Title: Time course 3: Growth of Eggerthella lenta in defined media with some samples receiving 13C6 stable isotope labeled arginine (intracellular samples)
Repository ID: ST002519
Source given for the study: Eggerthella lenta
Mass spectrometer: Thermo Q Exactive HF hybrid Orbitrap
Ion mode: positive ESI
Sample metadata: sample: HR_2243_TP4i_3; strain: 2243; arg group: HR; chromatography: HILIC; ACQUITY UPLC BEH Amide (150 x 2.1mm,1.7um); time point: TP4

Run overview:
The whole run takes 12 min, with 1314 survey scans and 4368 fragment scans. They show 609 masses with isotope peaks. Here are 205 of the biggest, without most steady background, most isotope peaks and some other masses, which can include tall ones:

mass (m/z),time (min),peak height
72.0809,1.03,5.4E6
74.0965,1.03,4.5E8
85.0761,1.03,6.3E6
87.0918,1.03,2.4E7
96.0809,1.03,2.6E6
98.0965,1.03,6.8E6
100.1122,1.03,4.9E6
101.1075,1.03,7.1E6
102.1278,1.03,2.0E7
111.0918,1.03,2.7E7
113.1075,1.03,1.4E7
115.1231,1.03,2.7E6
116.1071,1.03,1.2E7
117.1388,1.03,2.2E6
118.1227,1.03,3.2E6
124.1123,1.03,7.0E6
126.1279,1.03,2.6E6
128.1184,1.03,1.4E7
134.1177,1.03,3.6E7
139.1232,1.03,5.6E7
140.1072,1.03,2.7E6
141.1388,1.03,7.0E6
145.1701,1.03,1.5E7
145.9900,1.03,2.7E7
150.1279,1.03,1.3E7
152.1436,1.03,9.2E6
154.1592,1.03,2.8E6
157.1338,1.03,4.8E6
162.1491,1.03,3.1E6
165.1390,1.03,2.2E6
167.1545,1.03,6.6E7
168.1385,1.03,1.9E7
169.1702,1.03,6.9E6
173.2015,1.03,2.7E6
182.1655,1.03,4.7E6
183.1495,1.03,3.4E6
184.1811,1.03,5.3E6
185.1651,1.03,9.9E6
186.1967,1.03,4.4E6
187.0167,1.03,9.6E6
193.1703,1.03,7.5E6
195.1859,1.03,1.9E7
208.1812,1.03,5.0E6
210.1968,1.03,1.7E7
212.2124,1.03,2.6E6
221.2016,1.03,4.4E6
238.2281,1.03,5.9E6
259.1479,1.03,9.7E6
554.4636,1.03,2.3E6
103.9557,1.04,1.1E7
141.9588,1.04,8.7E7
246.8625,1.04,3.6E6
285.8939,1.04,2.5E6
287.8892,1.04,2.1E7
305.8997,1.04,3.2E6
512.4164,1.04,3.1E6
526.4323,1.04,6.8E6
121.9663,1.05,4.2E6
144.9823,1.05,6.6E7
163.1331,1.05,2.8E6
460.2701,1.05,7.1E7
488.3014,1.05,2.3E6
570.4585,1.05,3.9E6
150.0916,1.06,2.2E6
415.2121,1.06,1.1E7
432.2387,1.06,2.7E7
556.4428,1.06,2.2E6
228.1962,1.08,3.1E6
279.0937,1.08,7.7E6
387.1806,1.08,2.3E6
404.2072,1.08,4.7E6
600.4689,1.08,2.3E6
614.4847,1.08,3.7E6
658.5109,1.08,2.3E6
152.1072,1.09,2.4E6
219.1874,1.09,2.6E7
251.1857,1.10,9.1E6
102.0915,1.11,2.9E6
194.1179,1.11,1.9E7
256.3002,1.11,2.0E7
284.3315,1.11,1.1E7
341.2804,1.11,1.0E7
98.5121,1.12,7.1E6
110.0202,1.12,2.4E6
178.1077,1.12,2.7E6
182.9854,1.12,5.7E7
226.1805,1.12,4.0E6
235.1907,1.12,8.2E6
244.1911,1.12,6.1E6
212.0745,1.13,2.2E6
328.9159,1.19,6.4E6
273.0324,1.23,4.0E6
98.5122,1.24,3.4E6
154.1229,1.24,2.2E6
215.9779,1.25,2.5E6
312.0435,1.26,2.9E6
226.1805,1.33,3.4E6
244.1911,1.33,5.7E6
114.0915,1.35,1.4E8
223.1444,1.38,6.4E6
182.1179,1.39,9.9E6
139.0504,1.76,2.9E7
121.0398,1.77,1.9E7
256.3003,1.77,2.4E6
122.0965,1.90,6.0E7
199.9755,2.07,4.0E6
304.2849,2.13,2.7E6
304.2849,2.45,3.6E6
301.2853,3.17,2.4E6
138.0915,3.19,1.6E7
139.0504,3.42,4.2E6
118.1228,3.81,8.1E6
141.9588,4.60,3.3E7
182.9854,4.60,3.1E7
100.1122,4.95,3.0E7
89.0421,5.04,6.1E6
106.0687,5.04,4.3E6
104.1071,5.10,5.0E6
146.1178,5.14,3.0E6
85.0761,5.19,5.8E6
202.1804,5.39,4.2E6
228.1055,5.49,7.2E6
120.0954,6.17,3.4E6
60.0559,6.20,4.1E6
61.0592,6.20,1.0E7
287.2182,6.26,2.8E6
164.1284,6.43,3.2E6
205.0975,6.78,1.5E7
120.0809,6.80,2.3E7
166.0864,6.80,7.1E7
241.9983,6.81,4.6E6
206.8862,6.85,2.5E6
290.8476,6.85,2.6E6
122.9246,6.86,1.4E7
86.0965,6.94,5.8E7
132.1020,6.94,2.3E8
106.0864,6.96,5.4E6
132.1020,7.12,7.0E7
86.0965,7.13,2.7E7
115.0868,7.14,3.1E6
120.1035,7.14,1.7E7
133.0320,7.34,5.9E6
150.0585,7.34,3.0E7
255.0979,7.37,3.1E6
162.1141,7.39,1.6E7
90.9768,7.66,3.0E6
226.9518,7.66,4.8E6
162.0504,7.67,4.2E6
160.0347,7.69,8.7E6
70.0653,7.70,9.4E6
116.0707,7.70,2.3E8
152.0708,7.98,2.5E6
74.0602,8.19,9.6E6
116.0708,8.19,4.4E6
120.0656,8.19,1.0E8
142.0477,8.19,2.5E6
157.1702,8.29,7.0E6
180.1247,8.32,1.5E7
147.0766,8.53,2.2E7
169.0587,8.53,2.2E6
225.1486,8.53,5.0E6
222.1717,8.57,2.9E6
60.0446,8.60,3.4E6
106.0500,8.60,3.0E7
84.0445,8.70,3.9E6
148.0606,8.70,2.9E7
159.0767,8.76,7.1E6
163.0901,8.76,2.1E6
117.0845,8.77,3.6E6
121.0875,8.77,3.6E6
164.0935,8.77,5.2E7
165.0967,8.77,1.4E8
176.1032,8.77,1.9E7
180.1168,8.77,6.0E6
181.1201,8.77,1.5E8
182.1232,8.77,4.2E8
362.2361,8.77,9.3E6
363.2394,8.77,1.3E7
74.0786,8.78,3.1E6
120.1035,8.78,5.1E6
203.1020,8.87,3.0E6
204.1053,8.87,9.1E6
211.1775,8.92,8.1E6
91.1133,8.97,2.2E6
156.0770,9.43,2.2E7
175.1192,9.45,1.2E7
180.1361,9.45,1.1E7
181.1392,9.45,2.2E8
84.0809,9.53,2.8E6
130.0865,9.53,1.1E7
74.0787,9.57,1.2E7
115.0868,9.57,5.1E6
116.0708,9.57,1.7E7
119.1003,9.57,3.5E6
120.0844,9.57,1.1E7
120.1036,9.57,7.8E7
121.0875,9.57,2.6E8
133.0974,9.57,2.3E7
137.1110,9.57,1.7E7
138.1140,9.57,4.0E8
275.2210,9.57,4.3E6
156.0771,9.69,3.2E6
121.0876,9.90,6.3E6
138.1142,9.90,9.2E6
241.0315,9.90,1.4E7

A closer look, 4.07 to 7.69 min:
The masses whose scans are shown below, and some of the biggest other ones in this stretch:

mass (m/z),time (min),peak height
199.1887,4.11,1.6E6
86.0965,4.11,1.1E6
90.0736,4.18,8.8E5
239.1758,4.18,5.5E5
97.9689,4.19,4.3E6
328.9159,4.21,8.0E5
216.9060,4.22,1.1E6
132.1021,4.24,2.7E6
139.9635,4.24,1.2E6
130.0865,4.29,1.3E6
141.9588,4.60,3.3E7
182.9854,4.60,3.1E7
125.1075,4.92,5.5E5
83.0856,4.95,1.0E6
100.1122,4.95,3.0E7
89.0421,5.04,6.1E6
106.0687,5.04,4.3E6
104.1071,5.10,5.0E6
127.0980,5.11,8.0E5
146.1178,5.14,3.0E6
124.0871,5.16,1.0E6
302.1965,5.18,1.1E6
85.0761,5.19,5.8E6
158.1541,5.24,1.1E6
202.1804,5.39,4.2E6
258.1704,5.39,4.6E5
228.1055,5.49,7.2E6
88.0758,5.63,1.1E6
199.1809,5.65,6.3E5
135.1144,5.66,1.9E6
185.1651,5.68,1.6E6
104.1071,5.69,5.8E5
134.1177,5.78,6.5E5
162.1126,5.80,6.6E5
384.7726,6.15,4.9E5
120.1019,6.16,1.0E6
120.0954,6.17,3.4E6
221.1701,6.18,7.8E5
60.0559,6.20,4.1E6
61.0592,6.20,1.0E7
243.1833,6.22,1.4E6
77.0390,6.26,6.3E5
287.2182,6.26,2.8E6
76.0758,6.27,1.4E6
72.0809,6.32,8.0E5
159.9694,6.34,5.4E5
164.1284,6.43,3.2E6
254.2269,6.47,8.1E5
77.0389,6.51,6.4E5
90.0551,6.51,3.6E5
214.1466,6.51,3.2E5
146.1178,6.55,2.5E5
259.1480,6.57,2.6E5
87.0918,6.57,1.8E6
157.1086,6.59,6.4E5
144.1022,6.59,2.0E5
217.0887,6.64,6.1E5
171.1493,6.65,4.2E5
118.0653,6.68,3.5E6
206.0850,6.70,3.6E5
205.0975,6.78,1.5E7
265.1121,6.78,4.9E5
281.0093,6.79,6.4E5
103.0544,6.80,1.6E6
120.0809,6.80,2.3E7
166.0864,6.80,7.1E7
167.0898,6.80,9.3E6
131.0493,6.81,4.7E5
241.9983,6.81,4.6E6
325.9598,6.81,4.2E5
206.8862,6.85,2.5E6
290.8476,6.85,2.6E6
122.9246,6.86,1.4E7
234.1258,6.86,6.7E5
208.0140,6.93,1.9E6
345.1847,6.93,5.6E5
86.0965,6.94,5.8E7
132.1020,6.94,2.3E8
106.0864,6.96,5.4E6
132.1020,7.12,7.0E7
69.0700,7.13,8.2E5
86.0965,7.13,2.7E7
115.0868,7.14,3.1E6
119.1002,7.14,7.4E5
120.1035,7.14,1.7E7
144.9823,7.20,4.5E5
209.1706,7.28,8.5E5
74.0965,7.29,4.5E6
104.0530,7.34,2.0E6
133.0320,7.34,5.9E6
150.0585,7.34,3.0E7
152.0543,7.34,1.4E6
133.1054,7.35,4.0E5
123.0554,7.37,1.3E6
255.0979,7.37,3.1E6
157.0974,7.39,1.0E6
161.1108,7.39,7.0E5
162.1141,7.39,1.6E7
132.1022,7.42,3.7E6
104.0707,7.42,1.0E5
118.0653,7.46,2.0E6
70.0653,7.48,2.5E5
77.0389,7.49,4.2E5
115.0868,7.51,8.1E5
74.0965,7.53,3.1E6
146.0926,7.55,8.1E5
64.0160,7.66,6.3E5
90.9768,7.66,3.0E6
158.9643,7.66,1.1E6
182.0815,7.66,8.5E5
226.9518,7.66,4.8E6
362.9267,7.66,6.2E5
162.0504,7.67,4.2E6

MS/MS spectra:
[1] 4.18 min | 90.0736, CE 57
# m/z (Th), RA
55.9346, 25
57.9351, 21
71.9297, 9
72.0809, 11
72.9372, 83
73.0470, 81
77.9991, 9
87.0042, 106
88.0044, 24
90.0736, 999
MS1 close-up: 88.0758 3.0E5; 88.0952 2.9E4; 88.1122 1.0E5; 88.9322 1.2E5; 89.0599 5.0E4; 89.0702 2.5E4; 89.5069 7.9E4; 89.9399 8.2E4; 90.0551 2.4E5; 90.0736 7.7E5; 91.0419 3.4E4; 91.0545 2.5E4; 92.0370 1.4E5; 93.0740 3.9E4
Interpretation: Mass differences fit NH3 to 73.0470. No confident formula. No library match.

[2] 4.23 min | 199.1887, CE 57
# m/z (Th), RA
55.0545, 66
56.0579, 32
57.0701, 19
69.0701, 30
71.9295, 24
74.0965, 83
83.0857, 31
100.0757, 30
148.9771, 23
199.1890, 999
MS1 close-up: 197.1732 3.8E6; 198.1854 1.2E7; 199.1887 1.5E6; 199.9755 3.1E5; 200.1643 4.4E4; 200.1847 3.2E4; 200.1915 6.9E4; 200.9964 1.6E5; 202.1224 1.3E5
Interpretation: Fragments with one fitting formula: 74.0965 C4H12N+. No confident formula. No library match.

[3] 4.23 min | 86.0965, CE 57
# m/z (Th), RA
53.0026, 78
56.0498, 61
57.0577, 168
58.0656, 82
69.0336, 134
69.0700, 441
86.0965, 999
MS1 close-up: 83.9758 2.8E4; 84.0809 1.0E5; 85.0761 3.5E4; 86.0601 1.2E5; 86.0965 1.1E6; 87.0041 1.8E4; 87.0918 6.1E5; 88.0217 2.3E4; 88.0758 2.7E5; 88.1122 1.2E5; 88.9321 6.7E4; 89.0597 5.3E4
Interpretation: C5H12N+; most likely C5H11N as [M+H]+. No structure assigned.
Possible structures for C5H11N [M+H]+ (probability):
- pentan-2-imine, CCCC(C)=N (0.07)
- Piperidine, C1CCNCC1 (0.07)
- something else (0.86)
Peak formulas, by exact mass:
- 56.0498: C3H6N+ loss of C2H6
- 58.0656: C3H8N+ loss of C2H4
- 69.0700: C5H9+ loss of NH3
- 86.0965: C5H12N+ (precursor)

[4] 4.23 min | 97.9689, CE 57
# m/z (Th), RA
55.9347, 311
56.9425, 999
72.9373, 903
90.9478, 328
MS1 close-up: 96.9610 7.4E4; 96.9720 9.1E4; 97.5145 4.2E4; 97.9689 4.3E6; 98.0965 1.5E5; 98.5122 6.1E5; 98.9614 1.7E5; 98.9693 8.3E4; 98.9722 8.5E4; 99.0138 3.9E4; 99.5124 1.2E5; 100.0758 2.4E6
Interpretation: Likely inorganic or metal-containing ion.

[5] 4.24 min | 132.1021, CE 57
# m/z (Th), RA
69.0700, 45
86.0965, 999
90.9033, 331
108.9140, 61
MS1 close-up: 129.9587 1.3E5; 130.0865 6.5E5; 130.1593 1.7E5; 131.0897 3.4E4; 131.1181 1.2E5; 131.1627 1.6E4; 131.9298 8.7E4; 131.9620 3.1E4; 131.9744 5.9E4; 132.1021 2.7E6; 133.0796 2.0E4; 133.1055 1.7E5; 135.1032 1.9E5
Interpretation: [M+H]+ of C6H13NO2; a weak lead is Leucine, CC(C)CC(N)C(=O)O or something close to it. Likely class: Carboxylic acids and derivatives.
Peak formulas, by exact mass:
- 69.0700: C5H9+ loss of CH5NO2
- 86.0965: C5H12N+ loss of CH2O2

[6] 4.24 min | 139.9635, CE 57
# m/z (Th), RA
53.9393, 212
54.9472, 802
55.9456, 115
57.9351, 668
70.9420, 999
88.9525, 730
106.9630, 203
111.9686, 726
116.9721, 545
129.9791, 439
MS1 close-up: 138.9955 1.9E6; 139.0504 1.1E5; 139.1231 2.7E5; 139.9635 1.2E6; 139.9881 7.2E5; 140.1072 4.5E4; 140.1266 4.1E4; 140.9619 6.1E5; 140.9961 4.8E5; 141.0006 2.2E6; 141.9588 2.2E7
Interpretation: Likely inorganic or metal-containing ion.

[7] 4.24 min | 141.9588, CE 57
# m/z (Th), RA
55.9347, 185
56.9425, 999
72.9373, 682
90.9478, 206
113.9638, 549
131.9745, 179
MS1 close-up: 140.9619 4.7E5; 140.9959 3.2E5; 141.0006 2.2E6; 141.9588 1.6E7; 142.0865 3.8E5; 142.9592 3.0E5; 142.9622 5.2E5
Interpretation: Likely inorganic or metal-containing ion.

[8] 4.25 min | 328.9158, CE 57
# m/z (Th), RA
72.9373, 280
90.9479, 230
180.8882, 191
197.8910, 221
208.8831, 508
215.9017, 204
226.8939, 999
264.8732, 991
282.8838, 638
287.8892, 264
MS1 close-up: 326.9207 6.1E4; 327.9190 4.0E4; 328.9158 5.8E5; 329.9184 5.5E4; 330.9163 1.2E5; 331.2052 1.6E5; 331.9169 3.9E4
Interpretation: Likely inorganic or metal-containing ion.

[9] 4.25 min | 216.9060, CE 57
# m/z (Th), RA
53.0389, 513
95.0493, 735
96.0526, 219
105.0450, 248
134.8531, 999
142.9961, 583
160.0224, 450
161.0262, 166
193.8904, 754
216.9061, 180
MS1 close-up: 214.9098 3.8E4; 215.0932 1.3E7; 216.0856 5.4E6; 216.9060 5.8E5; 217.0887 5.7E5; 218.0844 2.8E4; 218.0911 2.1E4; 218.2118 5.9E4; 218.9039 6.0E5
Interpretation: No confident formula. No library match. The spectrum may be mixed.

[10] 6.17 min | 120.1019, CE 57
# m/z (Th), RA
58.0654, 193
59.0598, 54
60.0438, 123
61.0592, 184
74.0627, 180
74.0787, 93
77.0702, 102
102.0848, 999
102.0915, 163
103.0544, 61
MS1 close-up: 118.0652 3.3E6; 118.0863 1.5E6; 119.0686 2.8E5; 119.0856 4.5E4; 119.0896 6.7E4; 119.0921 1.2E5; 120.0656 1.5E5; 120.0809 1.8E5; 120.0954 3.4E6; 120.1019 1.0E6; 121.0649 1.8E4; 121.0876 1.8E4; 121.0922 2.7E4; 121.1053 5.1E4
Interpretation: Fragments with one fitting formula: 102.0915 C5H12NO+, 58.0654 C3H8N+. No confident formula. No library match. The spectrum may be mixed.

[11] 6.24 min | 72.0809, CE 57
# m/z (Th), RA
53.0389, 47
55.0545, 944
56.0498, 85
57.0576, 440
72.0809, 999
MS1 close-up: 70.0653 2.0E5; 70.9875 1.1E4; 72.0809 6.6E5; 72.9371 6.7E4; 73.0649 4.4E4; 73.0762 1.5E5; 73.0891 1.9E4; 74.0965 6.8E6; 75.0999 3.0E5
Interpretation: C4H10N+; most likely C4H9N as [M+H]+. No structure assigned.
Possible structures (probability):
- Pyrrolidine, C1CCNC1 as [M+H]+ (0.42)
- 1-amino-2-methylpropan-2-ol, CC(C)(O)CN as [M+H-H2O]+ (0.05)
- something else (0.53)
Peak formulas, by exact mass:
- 55.0545: C4H7+ loss of NH3
- 56.0498: C3H6N+ loss of CH4
- 72.0809: C4H10N+ (precursor)

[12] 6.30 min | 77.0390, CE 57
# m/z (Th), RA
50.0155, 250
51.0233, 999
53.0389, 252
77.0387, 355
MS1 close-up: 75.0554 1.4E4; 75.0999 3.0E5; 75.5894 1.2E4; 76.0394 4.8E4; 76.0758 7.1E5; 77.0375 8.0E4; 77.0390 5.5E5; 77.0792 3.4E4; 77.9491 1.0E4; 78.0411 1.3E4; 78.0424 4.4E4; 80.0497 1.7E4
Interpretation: [M+H-H2O]+ of C6H6O; best candidate, uncertain: Phenol, Oc1ccccc1.
Possible structures for C6H6O [M+H-H2O]+ (probability):
- Phenol, Oc1ccccc1 (0.66)
- something else (0.34)
Peak formulas, by exact mass:
- 50.0155: C4H2+•
- 51.0233: C4H3+ loss of C2H2
- 77.0387: C6H5+ (precursor)

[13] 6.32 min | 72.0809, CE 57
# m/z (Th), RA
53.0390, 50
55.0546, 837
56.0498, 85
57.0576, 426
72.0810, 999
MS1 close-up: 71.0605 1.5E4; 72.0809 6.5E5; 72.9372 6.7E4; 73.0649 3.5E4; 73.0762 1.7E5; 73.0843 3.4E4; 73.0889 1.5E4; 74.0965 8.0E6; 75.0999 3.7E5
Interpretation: C4H10N+; most likely C4H9N as [M+H]+. No structure assigned.
Possible structures (probability):
- Pyrrolidine, C1CCNC1 as [M+H]+ (0.42)
- 1-amino-2-methylpropan-2-ol, CC(C)(O)CN as [M+H-H2O]+ (0.05)
- something else (0.53)
Peak formulas, by exact mass:
- 55.0546: C4H7+ loss of NH3
- 56.0498: C3H6N+ loss of CH4
- 72.0810: C4H10N+ (precursor)

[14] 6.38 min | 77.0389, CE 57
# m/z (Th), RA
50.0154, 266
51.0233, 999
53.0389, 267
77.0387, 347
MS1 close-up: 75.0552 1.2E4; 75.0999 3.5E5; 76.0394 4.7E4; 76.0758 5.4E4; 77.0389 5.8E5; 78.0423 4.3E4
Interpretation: Composition C6H5+; not identified further. Possibly formed in the source.
Peak formulas, by exact mass:
- 50.0154: C4H2+•
- 51.0233: C4H3+ loss of C2H2
- 77.0387: C6H5+ (precursor)

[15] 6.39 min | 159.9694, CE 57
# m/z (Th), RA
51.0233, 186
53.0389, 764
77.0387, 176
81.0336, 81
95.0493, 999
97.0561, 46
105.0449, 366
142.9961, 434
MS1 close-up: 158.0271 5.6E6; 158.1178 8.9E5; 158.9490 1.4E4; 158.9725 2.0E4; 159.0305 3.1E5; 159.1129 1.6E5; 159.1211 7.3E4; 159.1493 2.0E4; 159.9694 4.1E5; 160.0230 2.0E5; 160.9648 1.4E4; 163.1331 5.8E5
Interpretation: No confident formula. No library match.

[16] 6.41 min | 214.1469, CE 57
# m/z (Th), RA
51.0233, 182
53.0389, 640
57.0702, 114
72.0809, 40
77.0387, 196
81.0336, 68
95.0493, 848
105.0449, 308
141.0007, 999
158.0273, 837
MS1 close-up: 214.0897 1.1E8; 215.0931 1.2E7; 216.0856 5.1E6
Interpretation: No confident formula. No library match. The spectrum may be mixed.

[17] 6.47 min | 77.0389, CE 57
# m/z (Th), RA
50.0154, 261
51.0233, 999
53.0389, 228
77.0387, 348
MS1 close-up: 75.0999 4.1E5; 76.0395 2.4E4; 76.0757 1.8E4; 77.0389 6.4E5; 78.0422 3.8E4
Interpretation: Composition C6H5+; not identified further. Possibly formed in the source.
Peak formulas, by exact mass:
- 50.0154: C4H2+•
- 51.0233: C4H3+ loss of C2H2
- 77.0387: C6H5+ (precursor)

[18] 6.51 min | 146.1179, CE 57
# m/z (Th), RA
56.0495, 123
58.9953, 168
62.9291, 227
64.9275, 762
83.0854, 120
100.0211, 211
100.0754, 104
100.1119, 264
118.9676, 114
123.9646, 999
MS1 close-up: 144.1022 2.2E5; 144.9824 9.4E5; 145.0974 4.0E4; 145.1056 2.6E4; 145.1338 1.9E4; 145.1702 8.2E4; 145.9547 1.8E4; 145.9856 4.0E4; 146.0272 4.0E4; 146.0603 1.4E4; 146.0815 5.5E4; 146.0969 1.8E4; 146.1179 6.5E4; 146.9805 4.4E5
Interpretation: Composition C7H16NO2+; not identified further. Some main peaks are unassigned, so the spectrum may be mixed. The spectrum may be mixed.

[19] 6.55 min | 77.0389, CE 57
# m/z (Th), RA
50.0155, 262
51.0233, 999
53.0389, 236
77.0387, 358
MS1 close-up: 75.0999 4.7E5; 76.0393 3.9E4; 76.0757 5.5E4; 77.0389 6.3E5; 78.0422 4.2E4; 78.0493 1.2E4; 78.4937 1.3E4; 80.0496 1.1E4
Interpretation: Composition C6H5+; not identified further. Possibly formed in the source.
Peak formulas, by exact mass:
- 50.0155: C4H2+•
- 51.0233: C4H3+ loss of C2H2
- 77.0387: C6H5+ (precursor)

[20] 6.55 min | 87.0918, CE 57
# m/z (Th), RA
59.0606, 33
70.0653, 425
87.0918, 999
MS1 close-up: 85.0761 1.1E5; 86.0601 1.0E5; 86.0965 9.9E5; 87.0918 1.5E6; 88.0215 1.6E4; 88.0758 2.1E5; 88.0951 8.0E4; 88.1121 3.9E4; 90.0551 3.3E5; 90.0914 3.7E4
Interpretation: [M+H]+ of C4H10N2; best candidate, uncertain: Piperazine, C1CNCCN1.
Possible structures for C4H10N2 [M+H]+ (probability):
- Piperazine, C1CNCCN1 (0.69)
- pyrrolidin-3-amine, NC1CCNC1 (0.04)
- something else (0.27)
Peak formulas, by exact mass:
- 59.0606: C2H7N2+ loss of C2H4
- 70.0653: C4H8N+ loss of NH3
- 87.0918: C4H11N2+ (precursor)

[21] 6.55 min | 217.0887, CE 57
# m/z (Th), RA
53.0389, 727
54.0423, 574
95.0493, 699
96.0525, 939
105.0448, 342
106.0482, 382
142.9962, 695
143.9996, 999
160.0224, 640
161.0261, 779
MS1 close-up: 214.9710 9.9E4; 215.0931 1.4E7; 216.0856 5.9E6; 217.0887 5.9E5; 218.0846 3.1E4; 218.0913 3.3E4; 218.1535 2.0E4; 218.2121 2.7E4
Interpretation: Likely magnesium adduct ion: MgC4H16N3O4Na+.

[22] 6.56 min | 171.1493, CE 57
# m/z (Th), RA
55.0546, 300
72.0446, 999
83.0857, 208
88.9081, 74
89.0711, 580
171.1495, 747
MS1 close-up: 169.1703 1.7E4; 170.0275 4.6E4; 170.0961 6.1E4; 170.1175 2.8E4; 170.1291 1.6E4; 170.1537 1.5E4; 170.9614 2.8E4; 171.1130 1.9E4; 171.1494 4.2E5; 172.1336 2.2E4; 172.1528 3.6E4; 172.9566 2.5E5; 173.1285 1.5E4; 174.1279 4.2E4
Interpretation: [M+H]+ of C9H18N2O; best candidate, uncertain: 3-Cyclohexyl-1,1-dimethylurea, CN(C)C(=O)NC1CCCCC1.
Possible structures for C9H18N2O [M+H]+ (probability):
- 3-Cyclohexyl-1,1-dimethylurea, CN(C)C(=O)NC1CCCCC1 (0.59)
- something else (0.41)
Peak formulas, by exact mass:
- 55.0546: C4H7+
- 72.0446: C3H6NO+ loss of C6H13N
- 83.0857: C6H11+ loss of C3H8N2O
- 89.0711: C3H9N2O+ loss of C6H10
- 171.1495: C9H19N2O+ (precursor)

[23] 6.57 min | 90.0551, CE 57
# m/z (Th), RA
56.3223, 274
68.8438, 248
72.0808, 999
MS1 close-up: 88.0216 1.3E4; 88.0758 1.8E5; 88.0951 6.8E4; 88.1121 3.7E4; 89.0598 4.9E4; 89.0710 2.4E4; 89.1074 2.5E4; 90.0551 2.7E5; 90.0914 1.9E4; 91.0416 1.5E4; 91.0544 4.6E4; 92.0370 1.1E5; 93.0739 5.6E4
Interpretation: Composition C3H8NO2+; not identified further. This scan alone may not settle the call. Some main peaks are unassigned, so the spectrum may be mixed.

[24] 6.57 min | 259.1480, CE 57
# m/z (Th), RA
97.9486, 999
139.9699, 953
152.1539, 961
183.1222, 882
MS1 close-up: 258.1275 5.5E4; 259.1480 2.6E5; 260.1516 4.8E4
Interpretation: Likely inorganic or metal-containing ion. This scan alone may not settle the call.

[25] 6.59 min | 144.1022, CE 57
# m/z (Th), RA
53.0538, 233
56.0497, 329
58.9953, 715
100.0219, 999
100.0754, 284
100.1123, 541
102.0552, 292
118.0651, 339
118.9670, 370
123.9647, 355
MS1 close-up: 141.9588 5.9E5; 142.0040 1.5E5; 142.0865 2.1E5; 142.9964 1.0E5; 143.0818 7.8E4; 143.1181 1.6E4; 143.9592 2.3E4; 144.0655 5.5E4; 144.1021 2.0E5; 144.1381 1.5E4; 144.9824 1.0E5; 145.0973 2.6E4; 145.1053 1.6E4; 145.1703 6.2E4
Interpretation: Tentative composition C7H14NO2+. Some main peaks are unassigned, so the spectrum may be mixed.

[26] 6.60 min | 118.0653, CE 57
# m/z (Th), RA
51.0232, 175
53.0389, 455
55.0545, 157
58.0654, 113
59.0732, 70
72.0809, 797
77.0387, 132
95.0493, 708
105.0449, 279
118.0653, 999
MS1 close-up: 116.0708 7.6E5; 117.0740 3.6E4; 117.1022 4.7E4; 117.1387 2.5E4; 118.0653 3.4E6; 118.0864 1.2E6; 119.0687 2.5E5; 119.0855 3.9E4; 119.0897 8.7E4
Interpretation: Composition C8H8N+; not identified further.

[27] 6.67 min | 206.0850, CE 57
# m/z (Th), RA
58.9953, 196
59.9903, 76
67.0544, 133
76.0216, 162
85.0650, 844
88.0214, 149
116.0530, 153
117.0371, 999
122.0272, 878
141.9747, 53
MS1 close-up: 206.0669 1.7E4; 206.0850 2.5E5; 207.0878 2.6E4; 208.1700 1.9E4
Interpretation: C8H16NO3S+; most likely C8H15NO3S as [M+H]+. No structure assigned. Likely class: Carboxylic acids and derivatives.
Possible structures for C8H15NO3S [M+H]+ (probability):
- CCC(=O)CCSCC(N)C(=O)O (in silico) (0.20)
- something else (0.80)
Peak formulas, by exact mass:
- 58.9953: C2H3S+
- 59.9903: CH2NS+
- 67.0544: C5H7+
- 76.0216: C2H6NS+
- 85.0650: C5H9O+
- 88.0214: C3H6NS+
- 116.0530: C5H10NS+ loss of C3H6O3
- 117.0371: C5H9OS+ loss of C3H7NO2
- 122.0272: C3H8NO2S+ loss of C5H8O

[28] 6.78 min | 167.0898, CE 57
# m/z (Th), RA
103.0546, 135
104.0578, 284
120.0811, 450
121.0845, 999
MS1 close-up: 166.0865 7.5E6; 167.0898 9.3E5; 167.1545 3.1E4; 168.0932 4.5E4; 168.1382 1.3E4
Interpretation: Composition C9H12NO2+; not identified further. What was isolated is the M+1 isotope of that ion.

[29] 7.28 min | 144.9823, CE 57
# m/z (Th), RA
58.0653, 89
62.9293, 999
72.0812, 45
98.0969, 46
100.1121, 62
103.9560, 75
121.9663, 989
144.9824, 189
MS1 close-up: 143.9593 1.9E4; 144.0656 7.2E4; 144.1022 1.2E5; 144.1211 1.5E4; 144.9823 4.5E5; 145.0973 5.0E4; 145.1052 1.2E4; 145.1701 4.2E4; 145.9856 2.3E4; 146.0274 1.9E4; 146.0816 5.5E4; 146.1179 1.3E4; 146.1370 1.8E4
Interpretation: Likely inorganic or metal-containing ion.

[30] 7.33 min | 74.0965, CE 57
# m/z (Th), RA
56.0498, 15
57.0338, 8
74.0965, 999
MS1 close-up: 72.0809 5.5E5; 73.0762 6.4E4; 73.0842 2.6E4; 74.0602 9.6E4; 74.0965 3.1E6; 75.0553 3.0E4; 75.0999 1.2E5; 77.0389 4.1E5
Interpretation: Composition C4H12N+; not identified further.

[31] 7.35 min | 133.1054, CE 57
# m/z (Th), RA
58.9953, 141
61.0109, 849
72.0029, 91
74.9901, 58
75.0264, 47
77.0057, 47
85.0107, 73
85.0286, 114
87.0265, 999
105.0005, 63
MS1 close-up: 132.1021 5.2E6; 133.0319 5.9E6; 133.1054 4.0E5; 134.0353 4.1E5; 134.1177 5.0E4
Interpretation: Composition C6H14NO2+; not identified further. What was isolated is the M+1 isotope of that ion. The spectrum may be mixed.

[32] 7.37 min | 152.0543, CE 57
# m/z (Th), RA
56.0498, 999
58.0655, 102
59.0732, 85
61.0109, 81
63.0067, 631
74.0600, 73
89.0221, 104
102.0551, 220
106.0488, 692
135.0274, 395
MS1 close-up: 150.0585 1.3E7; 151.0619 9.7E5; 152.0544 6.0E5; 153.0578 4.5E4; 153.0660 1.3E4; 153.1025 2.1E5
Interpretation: Mass differences fit NH3 to 135.0274, CH2O2 to 106.0488. Fragments with one fitting formula: 102.0551 C4H8NO2+, 74.0600 C3H8NO+. No confident formula. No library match.

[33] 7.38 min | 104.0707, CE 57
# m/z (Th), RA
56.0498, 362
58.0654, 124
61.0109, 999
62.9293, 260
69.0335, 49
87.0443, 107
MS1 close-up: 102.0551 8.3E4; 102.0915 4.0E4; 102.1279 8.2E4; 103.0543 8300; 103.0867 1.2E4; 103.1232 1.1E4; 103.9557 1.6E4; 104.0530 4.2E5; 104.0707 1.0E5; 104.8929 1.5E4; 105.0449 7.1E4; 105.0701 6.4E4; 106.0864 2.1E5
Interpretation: Composition C4H10NO2+; not identified further. This scan alone may not settle the call. Some main peaks are unassigned, so the spectrum may be mixed. The spectrum may be mixed.

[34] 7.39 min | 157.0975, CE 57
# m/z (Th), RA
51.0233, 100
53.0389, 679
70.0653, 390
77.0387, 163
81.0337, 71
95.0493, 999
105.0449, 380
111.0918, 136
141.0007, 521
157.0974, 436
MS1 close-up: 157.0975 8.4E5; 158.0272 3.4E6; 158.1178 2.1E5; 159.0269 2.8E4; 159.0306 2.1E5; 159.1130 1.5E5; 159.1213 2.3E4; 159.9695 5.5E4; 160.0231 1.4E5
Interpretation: C7H13N2O2+; most likely C7H12N2O2 as [M+H]+. No structure assigned.
Peak formulas, by exact mass:
- 51.0233: C4H3+
- 53.0389: C4H5+
- 70.0653: C4H8N+ loss of C3H5NO2
- 77.0387: C6H5+
- 81.0337: C5H5O+ loss of C2H8N2O
- 95.0493: C6H7O+ loss of CH6N2O
- 105.0449: C6H5N2+
- 111.0918: C6H11N2+ loss of CH2O2
- 157.0974: C7H13N2O2+ (precursor)

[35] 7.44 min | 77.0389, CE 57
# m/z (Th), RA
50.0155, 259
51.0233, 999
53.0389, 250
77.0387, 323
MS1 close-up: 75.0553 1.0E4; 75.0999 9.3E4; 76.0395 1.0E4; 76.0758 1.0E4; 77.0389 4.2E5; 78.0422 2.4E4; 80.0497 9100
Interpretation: Tentative composition C6H5+. Possibly formed in the source.
Peak formulas, by exact mass:
- 50.0155: C4H2+•
- 51.0233: C4H3+ loss of C2H2
- 77.0387: C6H5+ (precursor)

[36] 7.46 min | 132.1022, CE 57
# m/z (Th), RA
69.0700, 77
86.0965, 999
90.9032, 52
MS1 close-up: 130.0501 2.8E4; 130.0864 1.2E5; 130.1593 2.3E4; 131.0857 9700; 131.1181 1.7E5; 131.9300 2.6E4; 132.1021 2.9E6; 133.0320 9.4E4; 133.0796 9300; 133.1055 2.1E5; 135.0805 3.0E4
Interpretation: C6H14NO2+; most likely C6H13NO2 as [M+H]+. No structure assigned. Likely class: Carboxylic acids and derivatives.
Possible structures for C6H13NO2 [M+H]+ (probability):
- Leucine, CC(C)CC(N)C(=O)O (0.34)
- Isoleucine, CCC(C)C(N)C(=O)O (0.08)
- Norleucine, CCCCC(N)C(=O)O (0.03)
- something else (0.55)
Peak formulas, by exact mass:
- 69.0700: C5H9+ loss of CH5NO2
- 86.0965: C5H12N+ loss of CH2O2

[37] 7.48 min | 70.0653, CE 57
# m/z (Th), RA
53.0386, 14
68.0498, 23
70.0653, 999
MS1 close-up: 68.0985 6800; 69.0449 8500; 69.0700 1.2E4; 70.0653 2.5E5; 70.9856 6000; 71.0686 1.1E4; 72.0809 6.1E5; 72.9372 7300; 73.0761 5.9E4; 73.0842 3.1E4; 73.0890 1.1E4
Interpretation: Composition C4H8N+; not identified further. Possibly formed in the source.

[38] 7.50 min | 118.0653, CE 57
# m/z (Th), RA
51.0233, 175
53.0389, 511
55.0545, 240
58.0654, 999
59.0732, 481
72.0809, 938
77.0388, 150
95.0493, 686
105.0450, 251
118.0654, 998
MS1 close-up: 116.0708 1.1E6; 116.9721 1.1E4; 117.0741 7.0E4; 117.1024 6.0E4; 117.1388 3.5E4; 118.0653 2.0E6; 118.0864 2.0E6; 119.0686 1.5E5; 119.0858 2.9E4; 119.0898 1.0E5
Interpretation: Composition C8H8N+; not identified further. The spectrum may be mixed.

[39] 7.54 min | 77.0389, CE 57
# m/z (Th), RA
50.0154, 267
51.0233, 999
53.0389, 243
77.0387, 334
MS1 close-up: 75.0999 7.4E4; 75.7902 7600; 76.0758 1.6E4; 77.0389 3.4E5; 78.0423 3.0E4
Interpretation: Composition C6H5+; not identified further. Possibly formed in the source.
Peak formulas, by exact mass:
- 50.0154: C4H2+•
- 51.0233: C4H3+ loss of C2H2
- 77.0387: C6H5+ (precursor)

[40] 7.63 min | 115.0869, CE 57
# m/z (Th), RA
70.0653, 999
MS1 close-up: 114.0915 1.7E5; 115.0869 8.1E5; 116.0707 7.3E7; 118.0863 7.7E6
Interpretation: C5H11N2O+; most likely C5H10N2O as [M+H]+. No structure assigned. Likely class: Carboxylic acids and derivatives. This scan alone may not settle the call.
Possible structures for C5H12N2O2 [M+H-H2O]+ (probability):
- Ornithine, NCCCC(N)C(=O)O (0.10)
- something else (0.90)
Peak formulas, by exact mass:
- 70.0653: C4H8N+ loss of CH3NO

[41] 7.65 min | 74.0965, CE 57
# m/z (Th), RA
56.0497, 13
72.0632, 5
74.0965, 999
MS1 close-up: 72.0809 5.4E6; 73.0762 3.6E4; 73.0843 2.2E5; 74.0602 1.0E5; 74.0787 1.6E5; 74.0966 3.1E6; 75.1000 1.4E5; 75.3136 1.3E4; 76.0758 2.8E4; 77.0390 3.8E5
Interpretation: Composition C4H12N+; not identified further.

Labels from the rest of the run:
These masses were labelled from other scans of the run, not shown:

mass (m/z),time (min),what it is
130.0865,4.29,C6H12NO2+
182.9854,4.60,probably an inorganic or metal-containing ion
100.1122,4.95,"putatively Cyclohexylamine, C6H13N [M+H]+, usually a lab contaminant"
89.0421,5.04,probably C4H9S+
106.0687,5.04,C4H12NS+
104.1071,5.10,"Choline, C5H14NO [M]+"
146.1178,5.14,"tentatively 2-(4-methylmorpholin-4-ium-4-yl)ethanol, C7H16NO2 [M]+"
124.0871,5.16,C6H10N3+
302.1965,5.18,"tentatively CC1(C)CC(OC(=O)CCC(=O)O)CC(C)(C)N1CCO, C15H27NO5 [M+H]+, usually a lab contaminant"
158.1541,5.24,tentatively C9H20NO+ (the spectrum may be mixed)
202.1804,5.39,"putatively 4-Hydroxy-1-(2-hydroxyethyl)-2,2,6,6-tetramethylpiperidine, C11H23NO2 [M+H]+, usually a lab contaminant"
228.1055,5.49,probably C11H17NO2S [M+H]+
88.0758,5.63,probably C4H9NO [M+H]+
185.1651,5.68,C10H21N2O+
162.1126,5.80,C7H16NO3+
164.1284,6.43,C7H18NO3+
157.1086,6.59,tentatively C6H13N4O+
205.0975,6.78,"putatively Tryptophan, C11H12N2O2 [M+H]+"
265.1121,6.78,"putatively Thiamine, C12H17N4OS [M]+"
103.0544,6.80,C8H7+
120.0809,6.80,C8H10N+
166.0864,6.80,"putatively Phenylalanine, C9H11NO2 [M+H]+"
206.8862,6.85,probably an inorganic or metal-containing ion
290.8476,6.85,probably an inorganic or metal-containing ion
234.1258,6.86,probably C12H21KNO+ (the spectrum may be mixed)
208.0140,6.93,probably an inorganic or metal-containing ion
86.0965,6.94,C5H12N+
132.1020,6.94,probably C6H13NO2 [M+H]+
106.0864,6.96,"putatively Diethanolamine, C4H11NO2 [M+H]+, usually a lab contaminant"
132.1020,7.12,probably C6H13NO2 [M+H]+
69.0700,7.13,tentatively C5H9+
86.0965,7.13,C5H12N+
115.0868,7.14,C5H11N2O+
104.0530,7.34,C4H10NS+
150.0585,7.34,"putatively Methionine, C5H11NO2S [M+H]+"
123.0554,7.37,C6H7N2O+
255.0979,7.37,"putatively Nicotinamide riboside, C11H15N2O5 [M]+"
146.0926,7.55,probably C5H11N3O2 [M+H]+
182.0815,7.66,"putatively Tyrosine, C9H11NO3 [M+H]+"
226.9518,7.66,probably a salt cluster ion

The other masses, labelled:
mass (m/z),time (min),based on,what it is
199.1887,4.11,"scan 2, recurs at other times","not assigned (perhaps background, or a peak's tail)"
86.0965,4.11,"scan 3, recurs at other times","probably C5H11N [M+H]+ (perhaps background, or a peak's tail)"
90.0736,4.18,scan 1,not assigned
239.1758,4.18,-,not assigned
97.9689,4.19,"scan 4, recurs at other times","probably an inorganic or metal-containing ion (perhaps background, or a peak's tail)"
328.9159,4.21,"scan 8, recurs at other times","probably an inorganic or metal-containing ion (perhaps background, or a peak's tail)"
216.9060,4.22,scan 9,not assigned
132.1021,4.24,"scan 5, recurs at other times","tentatively Leucine or an isomer, C6H13NO2 [M+H]+ (perhaps background, or a peak's tail)"
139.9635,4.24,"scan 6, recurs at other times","probably an inorganic or metal-containing ion (perhaps background, or a peak's tail)"
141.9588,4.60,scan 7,probably an inorganic or metal-containing ion
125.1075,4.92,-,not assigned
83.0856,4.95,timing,"probably [M+H-NH3]+ of the molecule that gives 100.1122 (putatively Cyclohexylamine), usually a lab contaminant"
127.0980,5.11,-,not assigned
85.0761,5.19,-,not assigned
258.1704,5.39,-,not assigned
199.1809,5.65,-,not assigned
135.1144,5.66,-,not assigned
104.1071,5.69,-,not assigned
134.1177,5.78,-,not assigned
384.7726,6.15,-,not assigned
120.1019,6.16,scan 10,not assigned
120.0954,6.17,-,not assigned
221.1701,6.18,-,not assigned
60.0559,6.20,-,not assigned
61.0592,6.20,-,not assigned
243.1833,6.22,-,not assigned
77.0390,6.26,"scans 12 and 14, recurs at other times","tentatively Phenol, C6H6O [M+H-H2O]+ (perhaps background, or a peak's tail)"
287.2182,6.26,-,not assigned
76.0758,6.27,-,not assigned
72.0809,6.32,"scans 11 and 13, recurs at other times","probably C4H9N [M+H]+ (perhaps background, or a peak's tail)"
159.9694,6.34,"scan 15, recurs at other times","not assigned (perhaps background, or a peak's tail)"
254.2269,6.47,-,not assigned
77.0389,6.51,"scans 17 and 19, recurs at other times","C6H5+ (perhaps background, or a peak's tail)"
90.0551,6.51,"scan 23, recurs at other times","probably C3H8NO2+ (the spectrum may be mixed) (perhaps background, or a peak's tail)"
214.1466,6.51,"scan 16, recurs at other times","not assigned (perhaps background, or a peak's tail)"
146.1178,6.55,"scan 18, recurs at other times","probably C7H16NO2+ (the spectrum may be mixed) (perhaps background, or a peak's tail)"
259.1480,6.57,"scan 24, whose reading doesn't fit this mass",not assigned
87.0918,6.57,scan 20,"tentatively Piperazine, C4H10N2 [M+H]+"
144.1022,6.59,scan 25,tentatively C7H14NO2+ (the spectrum may be mixed)
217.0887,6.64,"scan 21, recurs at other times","probably a magnesium adduct ion (perhaps background, or a peak's tail)"
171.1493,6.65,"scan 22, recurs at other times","tentatively 3-Cyclohexyl-1,1-dimethylurea, C9H18N2O [M+H]+ (perhaps background, or a peak's tail)"
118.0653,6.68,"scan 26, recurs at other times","probably C8H8N+ (perhaps background, or a peak's tail)"
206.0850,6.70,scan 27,probably C8H15NO3S [M+H]+
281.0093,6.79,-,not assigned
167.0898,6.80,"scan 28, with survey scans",probably an isotope peak of 166.0864
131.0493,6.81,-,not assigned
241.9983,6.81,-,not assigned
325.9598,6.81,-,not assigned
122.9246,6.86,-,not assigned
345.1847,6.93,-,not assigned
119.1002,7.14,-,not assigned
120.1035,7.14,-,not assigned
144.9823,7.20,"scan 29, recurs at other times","probably an inorganic or metal-containing ion (perhaps background, or a peak's tail)"
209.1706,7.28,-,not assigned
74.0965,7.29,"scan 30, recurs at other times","probably C4H12N+ (perhaps background, or a peak's tail)"
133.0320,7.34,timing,probably [M+H-NH3]+ of the molecule that gives 150.0585 (putatively Methionine)
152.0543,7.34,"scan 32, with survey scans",probably an isotope peak of 150.0585
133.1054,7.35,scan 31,perhaps an isotope peak of C6H14NO2+
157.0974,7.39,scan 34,probably C7H12N2O2 [M+H]+
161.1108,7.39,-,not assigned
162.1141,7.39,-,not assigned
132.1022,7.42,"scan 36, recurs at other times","probably C6H13NO2 [M+H]+ (perhaps background, or a peak's tail)"
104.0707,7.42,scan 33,probably C4H10NO2+ (the spectrum may be mixed)
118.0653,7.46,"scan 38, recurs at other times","probably C8H8N+ (the spectrum may be mixed) (perhaps background, or a peak's tail)"
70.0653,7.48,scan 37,probably C4H8N+
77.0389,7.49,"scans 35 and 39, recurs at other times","tentatively C6H5+ (perhaps background, or a peak's tail)"
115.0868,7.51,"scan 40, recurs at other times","probably C5H10N2O [M+H]+ (perhaps background, or a peak's tail)"
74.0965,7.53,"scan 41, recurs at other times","probably C4H12N+ (perhaps background, or a peak's tail)"
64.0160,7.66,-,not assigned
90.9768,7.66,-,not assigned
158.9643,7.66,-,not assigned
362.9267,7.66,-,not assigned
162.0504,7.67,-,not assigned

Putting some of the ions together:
- At 4.95 min, 2 masses probably come from one molecule, putatively Cyclohexylamine (C6H13N), usually a lab contaminant: 100.1122 [M+H]+ and 83.0856 [M+H-NH3]+.
- At 7.34 min, 2 masses probably come from one molecule, putatively Methionine (C5H11NO2S): 150.0585 [M+H]+ and 133.0320 [M+H-NH3]+.